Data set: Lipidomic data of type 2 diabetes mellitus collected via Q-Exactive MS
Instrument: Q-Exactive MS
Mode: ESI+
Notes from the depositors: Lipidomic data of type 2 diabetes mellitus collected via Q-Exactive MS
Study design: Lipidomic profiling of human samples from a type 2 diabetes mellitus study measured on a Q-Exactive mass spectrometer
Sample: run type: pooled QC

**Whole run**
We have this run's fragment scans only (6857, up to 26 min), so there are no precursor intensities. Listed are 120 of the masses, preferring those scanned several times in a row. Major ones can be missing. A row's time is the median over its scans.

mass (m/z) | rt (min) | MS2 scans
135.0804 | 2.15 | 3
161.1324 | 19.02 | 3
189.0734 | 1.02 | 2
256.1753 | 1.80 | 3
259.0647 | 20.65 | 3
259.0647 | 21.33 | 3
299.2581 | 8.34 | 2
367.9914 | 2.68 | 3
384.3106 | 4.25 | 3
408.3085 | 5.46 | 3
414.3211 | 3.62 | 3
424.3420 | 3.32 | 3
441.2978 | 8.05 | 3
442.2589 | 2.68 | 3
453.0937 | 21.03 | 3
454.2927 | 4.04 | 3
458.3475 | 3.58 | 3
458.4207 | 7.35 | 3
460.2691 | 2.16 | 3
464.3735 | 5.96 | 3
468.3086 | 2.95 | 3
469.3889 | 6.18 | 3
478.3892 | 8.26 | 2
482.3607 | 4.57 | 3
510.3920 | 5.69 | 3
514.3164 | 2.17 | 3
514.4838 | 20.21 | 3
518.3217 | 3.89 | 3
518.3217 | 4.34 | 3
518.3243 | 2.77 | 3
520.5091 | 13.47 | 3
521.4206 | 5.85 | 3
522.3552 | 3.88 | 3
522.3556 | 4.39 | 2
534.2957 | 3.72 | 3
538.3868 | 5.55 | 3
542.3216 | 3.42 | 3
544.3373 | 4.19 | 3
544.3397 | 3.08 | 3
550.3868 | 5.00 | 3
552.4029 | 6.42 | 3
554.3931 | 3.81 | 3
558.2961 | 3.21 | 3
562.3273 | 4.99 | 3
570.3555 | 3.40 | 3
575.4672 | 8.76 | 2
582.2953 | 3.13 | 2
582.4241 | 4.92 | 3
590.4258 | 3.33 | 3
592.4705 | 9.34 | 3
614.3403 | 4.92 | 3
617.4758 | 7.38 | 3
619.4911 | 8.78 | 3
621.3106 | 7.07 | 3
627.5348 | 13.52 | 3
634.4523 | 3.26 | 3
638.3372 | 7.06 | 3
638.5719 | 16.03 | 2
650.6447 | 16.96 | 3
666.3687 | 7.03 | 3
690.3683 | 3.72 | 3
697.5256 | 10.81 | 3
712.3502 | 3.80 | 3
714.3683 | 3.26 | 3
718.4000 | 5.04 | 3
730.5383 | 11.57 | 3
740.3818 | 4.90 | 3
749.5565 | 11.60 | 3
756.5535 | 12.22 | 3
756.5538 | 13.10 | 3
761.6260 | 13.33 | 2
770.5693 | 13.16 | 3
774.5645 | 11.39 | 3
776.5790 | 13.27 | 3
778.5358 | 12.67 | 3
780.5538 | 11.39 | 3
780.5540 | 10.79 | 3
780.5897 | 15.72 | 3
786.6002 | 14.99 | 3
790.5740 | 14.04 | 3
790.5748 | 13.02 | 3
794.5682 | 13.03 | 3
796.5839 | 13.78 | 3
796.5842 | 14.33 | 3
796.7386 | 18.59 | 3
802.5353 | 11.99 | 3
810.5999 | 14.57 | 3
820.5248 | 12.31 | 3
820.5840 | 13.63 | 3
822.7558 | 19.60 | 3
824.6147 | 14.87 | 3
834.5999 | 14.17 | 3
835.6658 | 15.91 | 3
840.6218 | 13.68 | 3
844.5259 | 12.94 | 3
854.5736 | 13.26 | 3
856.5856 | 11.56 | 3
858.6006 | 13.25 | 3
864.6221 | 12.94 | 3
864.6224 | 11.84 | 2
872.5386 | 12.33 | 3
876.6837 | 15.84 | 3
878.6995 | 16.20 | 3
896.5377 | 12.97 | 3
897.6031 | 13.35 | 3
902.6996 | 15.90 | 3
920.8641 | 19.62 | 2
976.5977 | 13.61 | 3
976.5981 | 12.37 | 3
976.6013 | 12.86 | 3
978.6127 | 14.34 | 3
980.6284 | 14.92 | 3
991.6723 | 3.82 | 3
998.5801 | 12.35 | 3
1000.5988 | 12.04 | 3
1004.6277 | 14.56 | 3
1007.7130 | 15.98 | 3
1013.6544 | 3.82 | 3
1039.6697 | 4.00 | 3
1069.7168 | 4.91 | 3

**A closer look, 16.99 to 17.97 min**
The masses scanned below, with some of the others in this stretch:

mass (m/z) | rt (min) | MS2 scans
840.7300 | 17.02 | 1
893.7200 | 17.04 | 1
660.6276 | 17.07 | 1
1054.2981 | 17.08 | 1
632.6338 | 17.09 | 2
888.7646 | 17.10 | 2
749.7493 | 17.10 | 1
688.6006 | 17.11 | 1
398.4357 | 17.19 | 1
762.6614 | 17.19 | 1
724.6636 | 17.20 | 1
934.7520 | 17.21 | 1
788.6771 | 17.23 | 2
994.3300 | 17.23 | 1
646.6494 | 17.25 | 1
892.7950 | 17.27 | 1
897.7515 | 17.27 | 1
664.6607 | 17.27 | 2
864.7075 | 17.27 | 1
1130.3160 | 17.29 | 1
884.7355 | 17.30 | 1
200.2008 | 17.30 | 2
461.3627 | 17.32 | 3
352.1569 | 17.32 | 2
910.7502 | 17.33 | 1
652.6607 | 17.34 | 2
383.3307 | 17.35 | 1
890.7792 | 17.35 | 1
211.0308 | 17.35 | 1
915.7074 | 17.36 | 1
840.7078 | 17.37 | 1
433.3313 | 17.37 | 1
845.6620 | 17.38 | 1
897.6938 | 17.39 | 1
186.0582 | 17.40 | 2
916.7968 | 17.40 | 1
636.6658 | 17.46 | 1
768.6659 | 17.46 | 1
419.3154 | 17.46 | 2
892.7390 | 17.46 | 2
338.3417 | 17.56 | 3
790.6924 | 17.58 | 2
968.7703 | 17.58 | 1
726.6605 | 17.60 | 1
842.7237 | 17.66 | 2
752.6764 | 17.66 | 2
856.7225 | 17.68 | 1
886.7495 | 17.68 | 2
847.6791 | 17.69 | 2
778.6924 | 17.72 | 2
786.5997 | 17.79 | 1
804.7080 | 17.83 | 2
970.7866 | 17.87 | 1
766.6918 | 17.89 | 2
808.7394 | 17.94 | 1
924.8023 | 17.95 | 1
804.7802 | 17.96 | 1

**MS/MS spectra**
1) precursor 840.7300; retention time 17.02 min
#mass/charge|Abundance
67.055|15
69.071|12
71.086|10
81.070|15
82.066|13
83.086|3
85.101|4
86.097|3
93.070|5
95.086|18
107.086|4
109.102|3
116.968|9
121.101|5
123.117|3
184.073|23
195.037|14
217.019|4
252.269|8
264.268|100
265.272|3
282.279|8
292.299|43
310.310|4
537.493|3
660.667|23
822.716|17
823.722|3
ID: HexCer 44:1;O2, C50H97NO8, [M+H]+; hexosylceramide by its class-specific fragments. Only the total of carbons and double bonds is known.
Fragment ions: 67.055 C5H7+; 69.071 C5H9+; 71.086 C5H11+; 81.070 C6H9+; 82.066 C5H8N+; 93.070 C7H9+; 95.086 C7H11+; 121.101 C9H13+; 252.269 C17H34N+; 282.279 C18H36NO+; 310.310 C20H40NO+; 660.667 C44H86NO2+

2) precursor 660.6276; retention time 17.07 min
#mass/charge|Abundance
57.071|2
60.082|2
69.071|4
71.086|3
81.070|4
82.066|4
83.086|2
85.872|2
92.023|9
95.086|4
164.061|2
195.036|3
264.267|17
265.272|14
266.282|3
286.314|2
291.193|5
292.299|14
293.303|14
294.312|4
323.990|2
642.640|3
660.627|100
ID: A weak lead: Cer 41:0;O2, C41H83NO3, [M+Na]+. Another ion of the same compound would help confirm this.
Fragment ions: 57.071 C4H9+; 60.082 C3H10N+; 69.071 C5H9+; 71.086 C5H11+; 81.070 C6H9+; 82.066 C5H8N+; 83.086 C6H11+; 95.086 C7H11+; 264.267 C16H35NNa+; 292.299 C18H39NNa+; 660.627 C41H83NNaO3+ precursor

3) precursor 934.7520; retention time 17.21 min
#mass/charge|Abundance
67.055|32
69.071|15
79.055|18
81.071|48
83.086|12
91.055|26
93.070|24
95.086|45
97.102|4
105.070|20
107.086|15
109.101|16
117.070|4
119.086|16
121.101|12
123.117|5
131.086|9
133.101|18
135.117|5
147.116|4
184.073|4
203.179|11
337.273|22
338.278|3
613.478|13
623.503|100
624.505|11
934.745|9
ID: C59H100NO7+ fits the precursor's mass; [M+NH4]+ of C59H96O7. Structure not assigned.
Fragment ions: 67.055 C5H7+; 69.071 C5H9+; 79.055 C6H7+; 81.071 C6H9+; 83.086 C6H11+; 91.055 C7H7+; 93.070 C7H9+; 95.086 C7H11+; 97.102 C7H13+; 105.070 C8H9+; 107.086 C8H11+; 109.101 C8H13+; 117.070 C9H9+; 119.086 C9H11+; 121.101 C9H13+; 123.117 C9H15+; 131.086 C10H11+; 133.101 C10H13+; 135.117 C10H15+; 147.116 C11H15+; 203.179 C15H23+; 934.745 C59H100NO7+ precursor

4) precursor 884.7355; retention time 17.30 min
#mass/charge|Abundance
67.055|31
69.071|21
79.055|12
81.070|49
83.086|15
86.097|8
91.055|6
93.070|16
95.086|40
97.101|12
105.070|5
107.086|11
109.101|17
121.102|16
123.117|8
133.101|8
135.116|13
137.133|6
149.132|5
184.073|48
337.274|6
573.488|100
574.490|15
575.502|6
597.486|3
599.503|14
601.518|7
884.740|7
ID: Small ions: 137.133 C10H17+, 133.101 C10H13+, 123.117 C9H15+, 121.102 C9H13+, 109.101 C8H13+, 107.086 C8H11+, 105.070 C8H9+, 97.101 C7H13+, 95.086 C7H11+, 93.070 C7H9+, 91.055 C7H7+, 86.097 C5H12N+, 83.086 C6H11+, 81.070 C6H9+, 79.055 C6H7+, 69.071 C5H9+, 67.055 C5H7+. Formula: undetermined. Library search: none.

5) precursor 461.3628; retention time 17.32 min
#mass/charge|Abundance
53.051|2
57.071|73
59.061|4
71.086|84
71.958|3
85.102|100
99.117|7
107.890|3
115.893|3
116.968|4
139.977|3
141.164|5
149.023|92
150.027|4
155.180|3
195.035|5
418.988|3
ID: Tentatively CC(C)CCCCCCCCOC(=O)c1ccccc1C(=O)OCCCCCCCC(C)C or a related isomer (C29H48O4, [M+H]+). Likely class: Benzene and substituted derivatives.
Fragment ions: 57.071 C4H9+; 71.086 C5H11+; 85.102 C6H13+; 99.117 C7H15+; 141.164 C10H21+; 149.023 C8H5O3+
Possible structures for C29H48O4 [M+H]+ (probability): CC(C)CCCCCCCCOC(=O)c1ccccc1C(=O)OCCCCCCCC(C)C: 16%; 1-O-decyl 2-O-undecyl benzene-1,2-dicarboxylate, CCCCCCCCCCCOC(=O)c1ccccc1C(=O)OCCCCCCCCCC: 8%; CC(C)CCCCCCCCCCOC(=O)c1ccccc1C(=O)OCCCCCC(C)C: 5%; 1-O-decyl 2-O-(9-methyldecyl) benzene-1,2-dicarboxylate, CCCCCCCCCCOC(=O)c1ccccc1C(=O)OCCCCCCCCC(C)C: 4%; 2-O-(8-methylnonyl) 1-O-undecyl benzene-1,2-dicarboxylate, CCCCCCCCCCCOC(=O)c1ccccc1C(=O)OCCCCCCCC(C)C: 3%; something else: 64%

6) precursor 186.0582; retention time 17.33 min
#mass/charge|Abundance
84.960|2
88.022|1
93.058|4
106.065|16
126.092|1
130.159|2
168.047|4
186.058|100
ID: Best ion formula, uncertain: C8H12NO2S+.
Fragment ions: 88.022 C3H6NS+; 93.058 C6H7N+•; 106.065 C7H8N+; 126.092 C7H12NO+; 168.047 C8H10NOS+; 186.058 C8H12NO2S+ precursor

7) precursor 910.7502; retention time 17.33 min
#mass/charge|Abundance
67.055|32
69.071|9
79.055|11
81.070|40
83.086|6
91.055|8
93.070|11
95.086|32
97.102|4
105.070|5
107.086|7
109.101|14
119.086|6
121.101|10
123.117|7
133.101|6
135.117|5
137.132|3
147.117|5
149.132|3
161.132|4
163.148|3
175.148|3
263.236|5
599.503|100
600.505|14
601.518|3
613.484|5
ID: The ion is C57H100NO7+.
Fragment ions: 67.055 C5H7+; 69.071 C5H9+; 79.055 C6H7+; 81.070 C6H9+; 83.086 C6H11+; 91.055 C7H7+; 93.070 C7H9+; 95.086 C7H11+; 97.102 C7H13+; 105.070 C8H9+; 107.086 C8H11+; 109.101 C8H13+; 119.086 C9H11+; 121.101 C9H13+; 123.117 C9H15+; 133.101 C10H13+; 135.117 C10H15+; 147.117 C11H15+; 161.132 C12H17+; 613.484 C39H65O5+

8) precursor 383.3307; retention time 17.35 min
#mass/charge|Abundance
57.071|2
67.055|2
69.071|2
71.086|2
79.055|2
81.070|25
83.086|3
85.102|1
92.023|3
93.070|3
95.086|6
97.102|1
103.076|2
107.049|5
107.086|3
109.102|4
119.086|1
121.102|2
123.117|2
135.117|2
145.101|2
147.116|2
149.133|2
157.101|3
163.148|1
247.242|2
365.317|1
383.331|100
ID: Tentatively 3,5-cholestadien-7-one, CC(C)CCCC(C)C1CCC2C3C(=O)C=C4C=CCCC4(C)C3CCC12C or a related isomer (C27H42O, [M+H]+).
Fragment ions: 57.071 C4H9+; 67.055 C5H7+; 69.071 C5H9+; 71.086 C5H11+; 79.055 C6H7+; 81.070 C6H9+; 83.086 C6H11+; 93.070 C7H9+; 95.086 C7H11+; 107.049 C7H7O+; 107.086 C8H11+; 109.102 C8H13+; 121.102 C9H13+; 123.117 C9H15+; 135.117 C10H15+; 145.101 C11H13+; 147.116 C11H15+; 149.133 C11H17+; 157.101 C12H13+; 247.242 C18H31+; 383.331 C27H43O+ precursor
Possible structures for C27H42O [M+H]+ (probability): 3,5-cholestadien-7-one, CC(C)CCCC(C)C1CCC2C3C(=O)C=C4C=CCCC4(C)C3CCC12C: 41%; CC(C)CCCC(C)C1CCC2C3=CC=C4CC(=O)CCC4(C)C3CCC21C: 20%; CC(C)CCCC(C)C1CCC2C3=CC(=O)C4CC=CCC4(C)C3CCC21C: 6%; something else: 33%

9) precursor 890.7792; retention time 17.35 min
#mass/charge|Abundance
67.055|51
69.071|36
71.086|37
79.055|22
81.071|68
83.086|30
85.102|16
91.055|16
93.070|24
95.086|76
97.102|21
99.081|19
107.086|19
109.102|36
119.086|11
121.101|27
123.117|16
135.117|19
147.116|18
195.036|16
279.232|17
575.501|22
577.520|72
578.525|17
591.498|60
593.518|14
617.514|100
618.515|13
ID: Best ion formula, uncertain: C55H104NO7+.
Fragment ions: 67.055 C5H7+; 69.071 C5H9+; 71.086 C5H11+; 79.055 C6H7+; 81.071 C6H9+; 83.086 C6H11+; 85.102 C6H13+; 91.055 C7H7+; 93.070 C7H9+; 95.086 C7H11+; 97.102 C7H13+; 99.081 C6H11O+; 107.086 C8H11+; 109.102 C8H13+; 119.086 C9H11+; 121.101 C9H13+; 123.117 C9H15+; 135.117 C10H15+; 147.116 C11H15+; 279.232 C18H31O2+; 577.520 C37H69O4+; 617.514 C39H69O5+

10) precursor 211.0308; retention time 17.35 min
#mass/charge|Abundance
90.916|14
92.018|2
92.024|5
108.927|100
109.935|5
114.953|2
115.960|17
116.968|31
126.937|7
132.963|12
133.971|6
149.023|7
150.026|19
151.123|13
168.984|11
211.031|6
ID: Likely inorganic or metal-containing ion.

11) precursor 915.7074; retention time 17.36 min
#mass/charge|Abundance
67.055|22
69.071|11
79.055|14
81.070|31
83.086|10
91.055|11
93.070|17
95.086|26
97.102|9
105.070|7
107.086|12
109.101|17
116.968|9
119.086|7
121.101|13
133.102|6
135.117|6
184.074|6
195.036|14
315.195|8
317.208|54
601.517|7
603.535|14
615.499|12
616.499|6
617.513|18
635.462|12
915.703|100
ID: Best ion formula, uncertain: C57H96NaO7+.
Fragment ions: 67.055 C5H7+; 69.071 C5H9+; 79.055 C6H7+; 81.070 C6H9+; 83.086 C6H11+; 91.055 C7H7+; 93.070 C7H9+; 95.086 C7H11+; 97.102 C7H13+; 105.070 C8H9+; 107.086 C8H11+; 109.101 C8H13+; 119.086 C9H11+; 121.101 C9H13+; 133.102 C10H13+; 135.117 C10H15+; 315.195 C18H28NaO3+; 601.517 C37H70NaO4+; 617.513 C37H70NaO5+; 915.703 C57H96NaO7+ precursor

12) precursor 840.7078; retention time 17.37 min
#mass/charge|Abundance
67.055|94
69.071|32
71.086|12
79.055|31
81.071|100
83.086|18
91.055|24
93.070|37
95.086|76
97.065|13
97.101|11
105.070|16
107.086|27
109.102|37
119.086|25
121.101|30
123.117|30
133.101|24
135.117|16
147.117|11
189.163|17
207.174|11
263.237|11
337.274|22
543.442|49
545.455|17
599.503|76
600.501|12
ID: Level 3: TG 50:6 | C53H90O6 | [M+NH4]+.
Fragment ions: 67.055 C5H7+; 69.071 C5H9+; 71.086 C5H11+; 79.055 C6H7+; 81.071 C6H9+; 83.086 C6H11+; 91.055 C7H7+; 93.070 C7H9+; 95.086 C7H11+; 97.065 C6H9O+; 97.101 C7H13+; 105.070 C8H9+; 107.086 C8H11+; 109.102 C8H13+; 119.086 C9H11+; 121.101 C9H13+; 123.117 C9H15+; 133.101 C10H13+; 135.117 C10H15+; 147.117 C11H15+; 207.174 C14H23O+; 263.237 C18H31O+; 337.274 C21H37O3+; 543.442 C35H59O4+; 600.501 C38H66NO4+

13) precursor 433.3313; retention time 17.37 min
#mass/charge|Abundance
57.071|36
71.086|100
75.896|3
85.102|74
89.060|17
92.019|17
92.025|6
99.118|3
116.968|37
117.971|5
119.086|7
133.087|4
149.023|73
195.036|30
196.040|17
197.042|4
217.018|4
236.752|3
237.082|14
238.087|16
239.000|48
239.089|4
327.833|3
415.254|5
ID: C27H45O4+; most likely C27H44O4 as [M+H]+. No structure assigned.
Fragment ions: 57.071 C4H9+; 71.086 C5H11+; 85.102 C6H13+; 119.086 C9H11+; 149.023 C8H5O3+
Possible structures for C27H44O4 [M+H]+ (probability): 2-O-decyl 1-O-nonyl benzene-1,2-dicarboxylate, CCCCCCCCCCOC(=O)c1ccccc1C(=O)OCCCCCCCCC: 11%; CC(C)CCCCCCCOC(=O)c1ccccc1C(=O)OCCCCCCC(C)C: 5%; 1-O-decyl 2-O-(7-methyloctyl) benzene-1,2-dicarboxylate, CCCCCCCCCCOC(=O)c1ccccc1C(=O)OCCCCCCC(C)C: 4%; something else: 80%

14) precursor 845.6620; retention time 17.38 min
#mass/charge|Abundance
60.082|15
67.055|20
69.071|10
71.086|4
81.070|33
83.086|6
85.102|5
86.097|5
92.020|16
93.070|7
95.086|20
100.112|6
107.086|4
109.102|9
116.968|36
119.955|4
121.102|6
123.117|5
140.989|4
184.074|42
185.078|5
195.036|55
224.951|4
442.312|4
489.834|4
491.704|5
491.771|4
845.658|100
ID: Comes out with scan 12, and the two masses fit one molecule, C53H90O6, as [M+NH4]+ there and [M+Na]+ here. From this scan alone: Small ions: 123.117 C9H15+, 121.102 C9H13+, 109.102 C8H13+, 107.086 C8H11+, 100.112 C6H14N+, 95.086 C7H11+, 93.070 C7H9+, 86.097 C5H12N+, 85.102 C6H13+, 83.086 C6H11+, 81.070 C6H9+, 67.055 C5H7+. Formula: undetermined. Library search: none.

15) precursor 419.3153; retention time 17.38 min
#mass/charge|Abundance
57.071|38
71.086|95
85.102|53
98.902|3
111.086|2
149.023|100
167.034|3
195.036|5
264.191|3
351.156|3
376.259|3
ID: C26H43O4+; most likely C26H42O4 as [M+H]+. No structure assigned. Likely class: Benzene and substituted derivatives.
Fragment ions: 57.071 C4H9+; 71.086 C5H11+; 85.102 C6H13+; 149.023 C8H5O3+

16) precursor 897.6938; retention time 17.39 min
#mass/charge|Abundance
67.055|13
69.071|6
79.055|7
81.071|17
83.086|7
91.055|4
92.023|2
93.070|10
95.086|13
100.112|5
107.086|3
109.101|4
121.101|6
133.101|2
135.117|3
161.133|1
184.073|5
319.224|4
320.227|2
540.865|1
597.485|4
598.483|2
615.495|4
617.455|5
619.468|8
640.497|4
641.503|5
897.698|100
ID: C57H94NaO6+; most likely C57H94O6 as [M+Na]+. No structure assigned.
Fragment ions: 67.055 C5H7+; 69.071 C5H9+; 79.055 C6H7+; 81.071 C6H9+; 83.086 C6H11+; 91.055 C7H7+; 93.070 C7H9+; 95.086 C7H11+; 107.086 C8H11+; 109.101 C8H13+; 121.101 C9H13+; 133.101 C10H13+; 135.117 C10H15+; 161.133 C12H17+; 319.224 C18H32NaO3+; 597.485 C37H66NaO4+; 617.455 C39H62NaO4+; 897.698 C57H94NaO6+ precursor

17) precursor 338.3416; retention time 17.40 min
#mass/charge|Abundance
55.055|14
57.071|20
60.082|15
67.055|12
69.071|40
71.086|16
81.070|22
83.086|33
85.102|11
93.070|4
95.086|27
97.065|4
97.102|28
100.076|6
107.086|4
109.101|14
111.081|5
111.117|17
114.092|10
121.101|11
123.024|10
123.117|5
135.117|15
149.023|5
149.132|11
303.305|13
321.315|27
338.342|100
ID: C22H44NO+; most likely C22H43NO as [M+H]+. No structure assigned.
Fragment ions: 55.055 C4H7+; 57.071 C4H9+; 60.082 C3H10N+; 67.055 C5H7+; 69.071 C5H9+; 71.086 C5H11+; 81.070 C6H9+; 83.086 C6H11+; 85.102 C6H13+; 93.070 C7H9+; 95.086 C7H11+; 97.065 C6H9O+; 97.102 C7H13+; 100.076 C5H10NO+; 107.086 C8H11+; 109.101 C8H13+; 111.081 C7H11O+; 111.117 C8H15+; 114.092 C6H12NO+; 121.101 C9H13+; 123.117 C9H15+; 135.117 C10H15+; 149.132 C11H17+; 303.305 C22H39+; 338.342 C22H44NO+ precursor

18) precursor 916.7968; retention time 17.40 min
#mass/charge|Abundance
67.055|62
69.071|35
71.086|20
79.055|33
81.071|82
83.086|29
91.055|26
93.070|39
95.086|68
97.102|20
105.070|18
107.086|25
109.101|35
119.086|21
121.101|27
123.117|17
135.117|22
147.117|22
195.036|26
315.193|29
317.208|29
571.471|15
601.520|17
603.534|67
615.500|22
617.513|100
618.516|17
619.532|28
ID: Best ion formula, uncertain: C57H106NO7+.
Fragment ions: 67.055 C5H7+; 69.071 C5H9+; 71.086 C5H11+; 79.055 C6H7+; 81.071 C6H9+; 83.086 C6H11+; 91.055 C7H7+; 93.070 C7H9+; 95.086 C7H11+; 97.102 C7H13+; 105.070 C8H9+; 107.086 C8H11+; 109.101 C8H13+; 119.086 C9H11+; 121.101 C9H13+; 123.117 C9H15+; 135.117 C10H15+; 147.117 C11H15+; 601.520 C39H69O4+; 615.500 C39H67O5+; 619.532 C39H71O5+

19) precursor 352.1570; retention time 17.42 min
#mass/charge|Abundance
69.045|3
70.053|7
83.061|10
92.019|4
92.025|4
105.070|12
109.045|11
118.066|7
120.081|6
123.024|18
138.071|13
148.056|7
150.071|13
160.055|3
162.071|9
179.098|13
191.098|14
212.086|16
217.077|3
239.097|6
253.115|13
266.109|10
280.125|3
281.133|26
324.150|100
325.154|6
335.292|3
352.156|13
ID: Small ions: 120.081 C8H10N+, 118.066 C8H8N+, 105.070 C8H9+, 83.061 C4H7N2+. Formula: undetermined. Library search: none.

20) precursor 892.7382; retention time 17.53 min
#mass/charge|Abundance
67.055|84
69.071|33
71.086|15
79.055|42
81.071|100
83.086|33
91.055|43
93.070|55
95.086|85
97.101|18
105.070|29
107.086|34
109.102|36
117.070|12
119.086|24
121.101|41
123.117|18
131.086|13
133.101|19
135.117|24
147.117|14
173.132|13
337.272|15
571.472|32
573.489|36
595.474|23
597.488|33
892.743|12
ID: Comes out with scan 16, and together they fit one molecule, C57H94O6, as [M+Na]+ there and [M+NH4]+ here. triacylglycerol; TG 54:8; C57H94O6; [M+NH4]+. Sum composition; the individual chains are not resolved.
Fragment ions: 67.055 C5H7+; 69.071 C5H9+; 71.086 C5H11+; 79.055 C6H7+; 81.071 C6H9+; 83.086 C6H11+; 91.055 C7H7+; 93.070 C7H9+; 95.086 C7H11+; 97.101 C7H13+; 105.070 C8H9+; 107.086 C8H11+; 109.102 C8H13+; 117.070 C9H9+; 119.086 C9H11+; 121.101 C9H13+; 123.117 C9H15+; 131.086 C10H11+; 133.101 C10H13+; 135.117 C10H15+; 147.117 C11H15+; 173.132 C13H17+; 571.472 C37H63O4+; 573.489 C37H65O4+; 595.474 C39H63O4+; 597.488 C39H65O4+; 892.743 C57H98NO6+ precursor

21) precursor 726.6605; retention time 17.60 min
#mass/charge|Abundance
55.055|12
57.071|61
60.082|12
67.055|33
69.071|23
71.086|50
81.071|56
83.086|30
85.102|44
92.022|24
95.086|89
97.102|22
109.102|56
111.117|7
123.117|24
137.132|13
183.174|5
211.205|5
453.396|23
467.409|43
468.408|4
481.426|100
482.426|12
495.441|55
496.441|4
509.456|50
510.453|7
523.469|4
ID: The ion is C44H88NO6+.
Fragment ions: 55.055 C4H7+; 57.071 C4H9+; 67.055 C5H7+; 69.071 C5H9+; 71.086 C5H11+; 81.071 C6H9+; 83.086 C6H11+; 85.102 C6H13+; 95.086 C7H11+; 97.102 C7H13+; 109.102 C8H13+; 111.117 C8H15+; 123.117 C9H15+; 137.132 C10H17+; 183.174 C12H23O+; 211.205 C14H27O+; 453.396 C28H53O4+; 481.426 C30H57O4+; 495.441 C31H59O4+; 510.453 C31H60NO4+

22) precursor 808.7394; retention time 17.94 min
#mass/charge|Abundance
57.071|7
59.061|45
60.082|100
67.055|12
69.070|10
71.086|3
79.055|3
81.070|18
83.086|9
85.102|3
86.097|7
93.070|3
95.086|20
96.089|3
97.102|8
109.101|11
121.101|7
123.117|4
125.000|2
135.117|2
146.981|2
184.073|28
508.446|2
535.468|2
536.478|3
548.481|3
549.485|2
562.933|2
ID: The ion is C50H98NO6+. Likely class: Glycerolipids.
Fragment ions: 57.071 C4H9+; 67.055 C5H7+; 69.070 C5H9+; 81.070 C6H9+; 83.086 C6H11+; 95.086 C7H11+; 97.102 C7H13+; 109.101 C8H13+; 121.101 C9H13+

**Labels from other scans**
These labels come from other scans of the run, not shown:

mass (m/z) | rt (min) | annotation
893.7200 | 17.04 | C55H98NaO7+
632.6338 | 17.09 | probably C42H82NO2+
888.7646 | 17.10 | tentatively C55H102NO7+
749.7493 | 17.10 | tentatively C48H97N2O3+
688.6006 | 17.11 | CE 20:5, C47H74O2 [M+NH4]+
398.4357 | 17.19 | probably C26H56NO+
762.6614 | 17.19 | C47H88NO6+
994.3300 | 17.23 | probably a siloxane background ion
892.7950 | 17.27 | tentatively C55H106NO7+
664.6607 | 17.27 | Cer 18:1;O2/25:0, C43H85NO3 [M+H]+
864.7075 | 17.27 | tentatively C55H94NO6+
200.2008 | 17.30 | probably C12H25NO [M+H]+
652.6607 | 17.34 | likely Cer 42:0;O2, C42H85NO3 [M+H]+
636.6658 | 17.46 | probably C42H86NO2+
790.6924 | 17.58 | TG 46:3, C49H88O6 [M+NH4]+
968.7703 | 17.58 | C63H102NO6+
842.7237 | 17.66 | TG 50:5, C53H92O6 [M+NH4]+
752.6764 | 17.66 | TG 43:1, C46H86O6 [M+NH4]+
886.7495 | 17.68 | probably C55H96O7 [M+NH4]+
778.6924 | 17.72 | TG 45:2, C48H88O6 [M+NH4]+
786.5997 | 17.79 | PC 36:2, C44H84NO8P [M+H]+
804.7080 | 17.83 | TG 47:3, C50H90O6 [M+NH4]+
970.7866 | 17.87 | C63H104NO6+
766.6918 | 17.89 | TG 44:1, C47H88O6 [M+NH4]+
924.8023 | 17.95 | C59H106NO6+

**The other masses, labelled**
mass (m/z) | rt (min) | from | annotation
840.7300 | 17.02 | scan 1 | HexCer 44:1;O2, C50H97NO8 [M+H]+
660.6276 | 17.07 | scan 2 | tentatively Cer 41:0;O2, C41H83NO3 [M+Na]+
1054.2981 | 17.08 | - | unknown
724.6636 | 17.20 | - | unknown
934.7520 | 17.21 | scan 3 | probably C59H96O7 [M+NH4]+
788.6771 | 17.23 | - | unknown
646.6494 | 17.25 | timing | probably [M+H-H2O]+ of the molecule that gives 664.6607 (Cer 18:1;O2/25:0)
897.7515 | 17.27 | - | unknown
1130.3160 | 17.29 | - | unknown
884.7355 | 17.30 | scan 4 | unknown
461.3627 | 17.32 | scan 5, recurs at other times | tentatively CC(C)CCCCCCCCOC(=O)c1ccccc1C(=O)OCCCCCCCC(C)C or an isomer, C29H48O4 [M+H]+, usually a lab contaminant (perhaps background, or a peak's tail)
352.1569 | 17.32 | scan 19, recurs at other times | unknown (perhaps background, or a peak's tail)
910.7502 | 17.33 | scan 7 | C57H100NO7+
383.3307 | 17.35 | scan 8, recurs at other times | tentatively 3,5-cholestadien-7-one or an isomer, C27H42O [M+H]+ (perhaps background, or a peak's tail)
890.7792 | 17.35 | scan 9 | tentatively C55H104NO7+
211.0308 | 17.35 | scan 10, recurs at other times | probably an inorganic or metal-containing ion (perhaps background, or a peak's tail)
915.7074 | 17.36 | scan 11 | tentatively C57H96NaO7+
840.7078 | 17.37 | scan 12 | TG 50:6, C53H90O6 [M+NH4]+
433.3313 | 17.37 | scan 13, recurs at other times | probably C27H44O4 [M+H]+ (perhaps background, or a peak's tail)
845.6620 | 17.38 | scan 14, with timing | probably [M+Na]+ of the molecule that gives 840.7078 (TG 50:6)
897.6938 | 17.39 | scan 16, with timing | probably [M+Na]+ of the molecule that gives 892.7390 (TG 54:8)
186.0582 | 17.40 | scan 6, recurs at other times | tentatively C8H12NO2S+ (perhaps background, or a peak's tail)
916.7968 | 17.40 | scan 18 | tentatively C57H106NO7+
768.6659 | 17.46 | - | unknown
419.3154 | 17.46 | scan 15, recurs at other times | probably C26H42O4 [M+H]+ (perhaps background, or a peak's tail)
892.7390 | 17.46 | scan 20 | TG 54:8, C57H94O6 [M+NH4]+
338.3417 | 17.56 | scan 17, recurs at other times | probably C22H43NO [M+H]+ (perhaps background, or a peak's tail)
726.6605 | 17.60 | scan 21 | C44H88NO6+
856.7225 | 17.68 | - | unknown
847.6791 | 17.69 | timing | probably [M+Na]+ of the molecule that gives 842.7237 (TG 50:5)
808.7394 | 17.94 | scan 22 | C50H98NO6+
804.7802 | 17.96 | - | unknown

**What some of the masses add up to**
- At 17.27 min, 2 masses probably come from one molecule, Cer 18:1;O2/25:0 (C43H85NO3): 664.6607 [M+H]+ and 646.6494 [M+H-H2O]+.
- At 17.37 min, 2 masses probably come from one molecule, TG 50:6 (C53H90O6): 840.7078 [M+NH4]+ and 845.6620 [M+Na]+.
- At 17.46 min, 2 masses probably come from one molecule, TG 54:8 (C57H94O6): 892.7390 [M+NH4]+ and 897.6938 [M+Na]+.
- At 17.66 min, 2 masses probably come from one molecule, TG 50:5 (C53H92O6): 842.7237 [M+NH4]+ and 847.6791 [M+Na]+.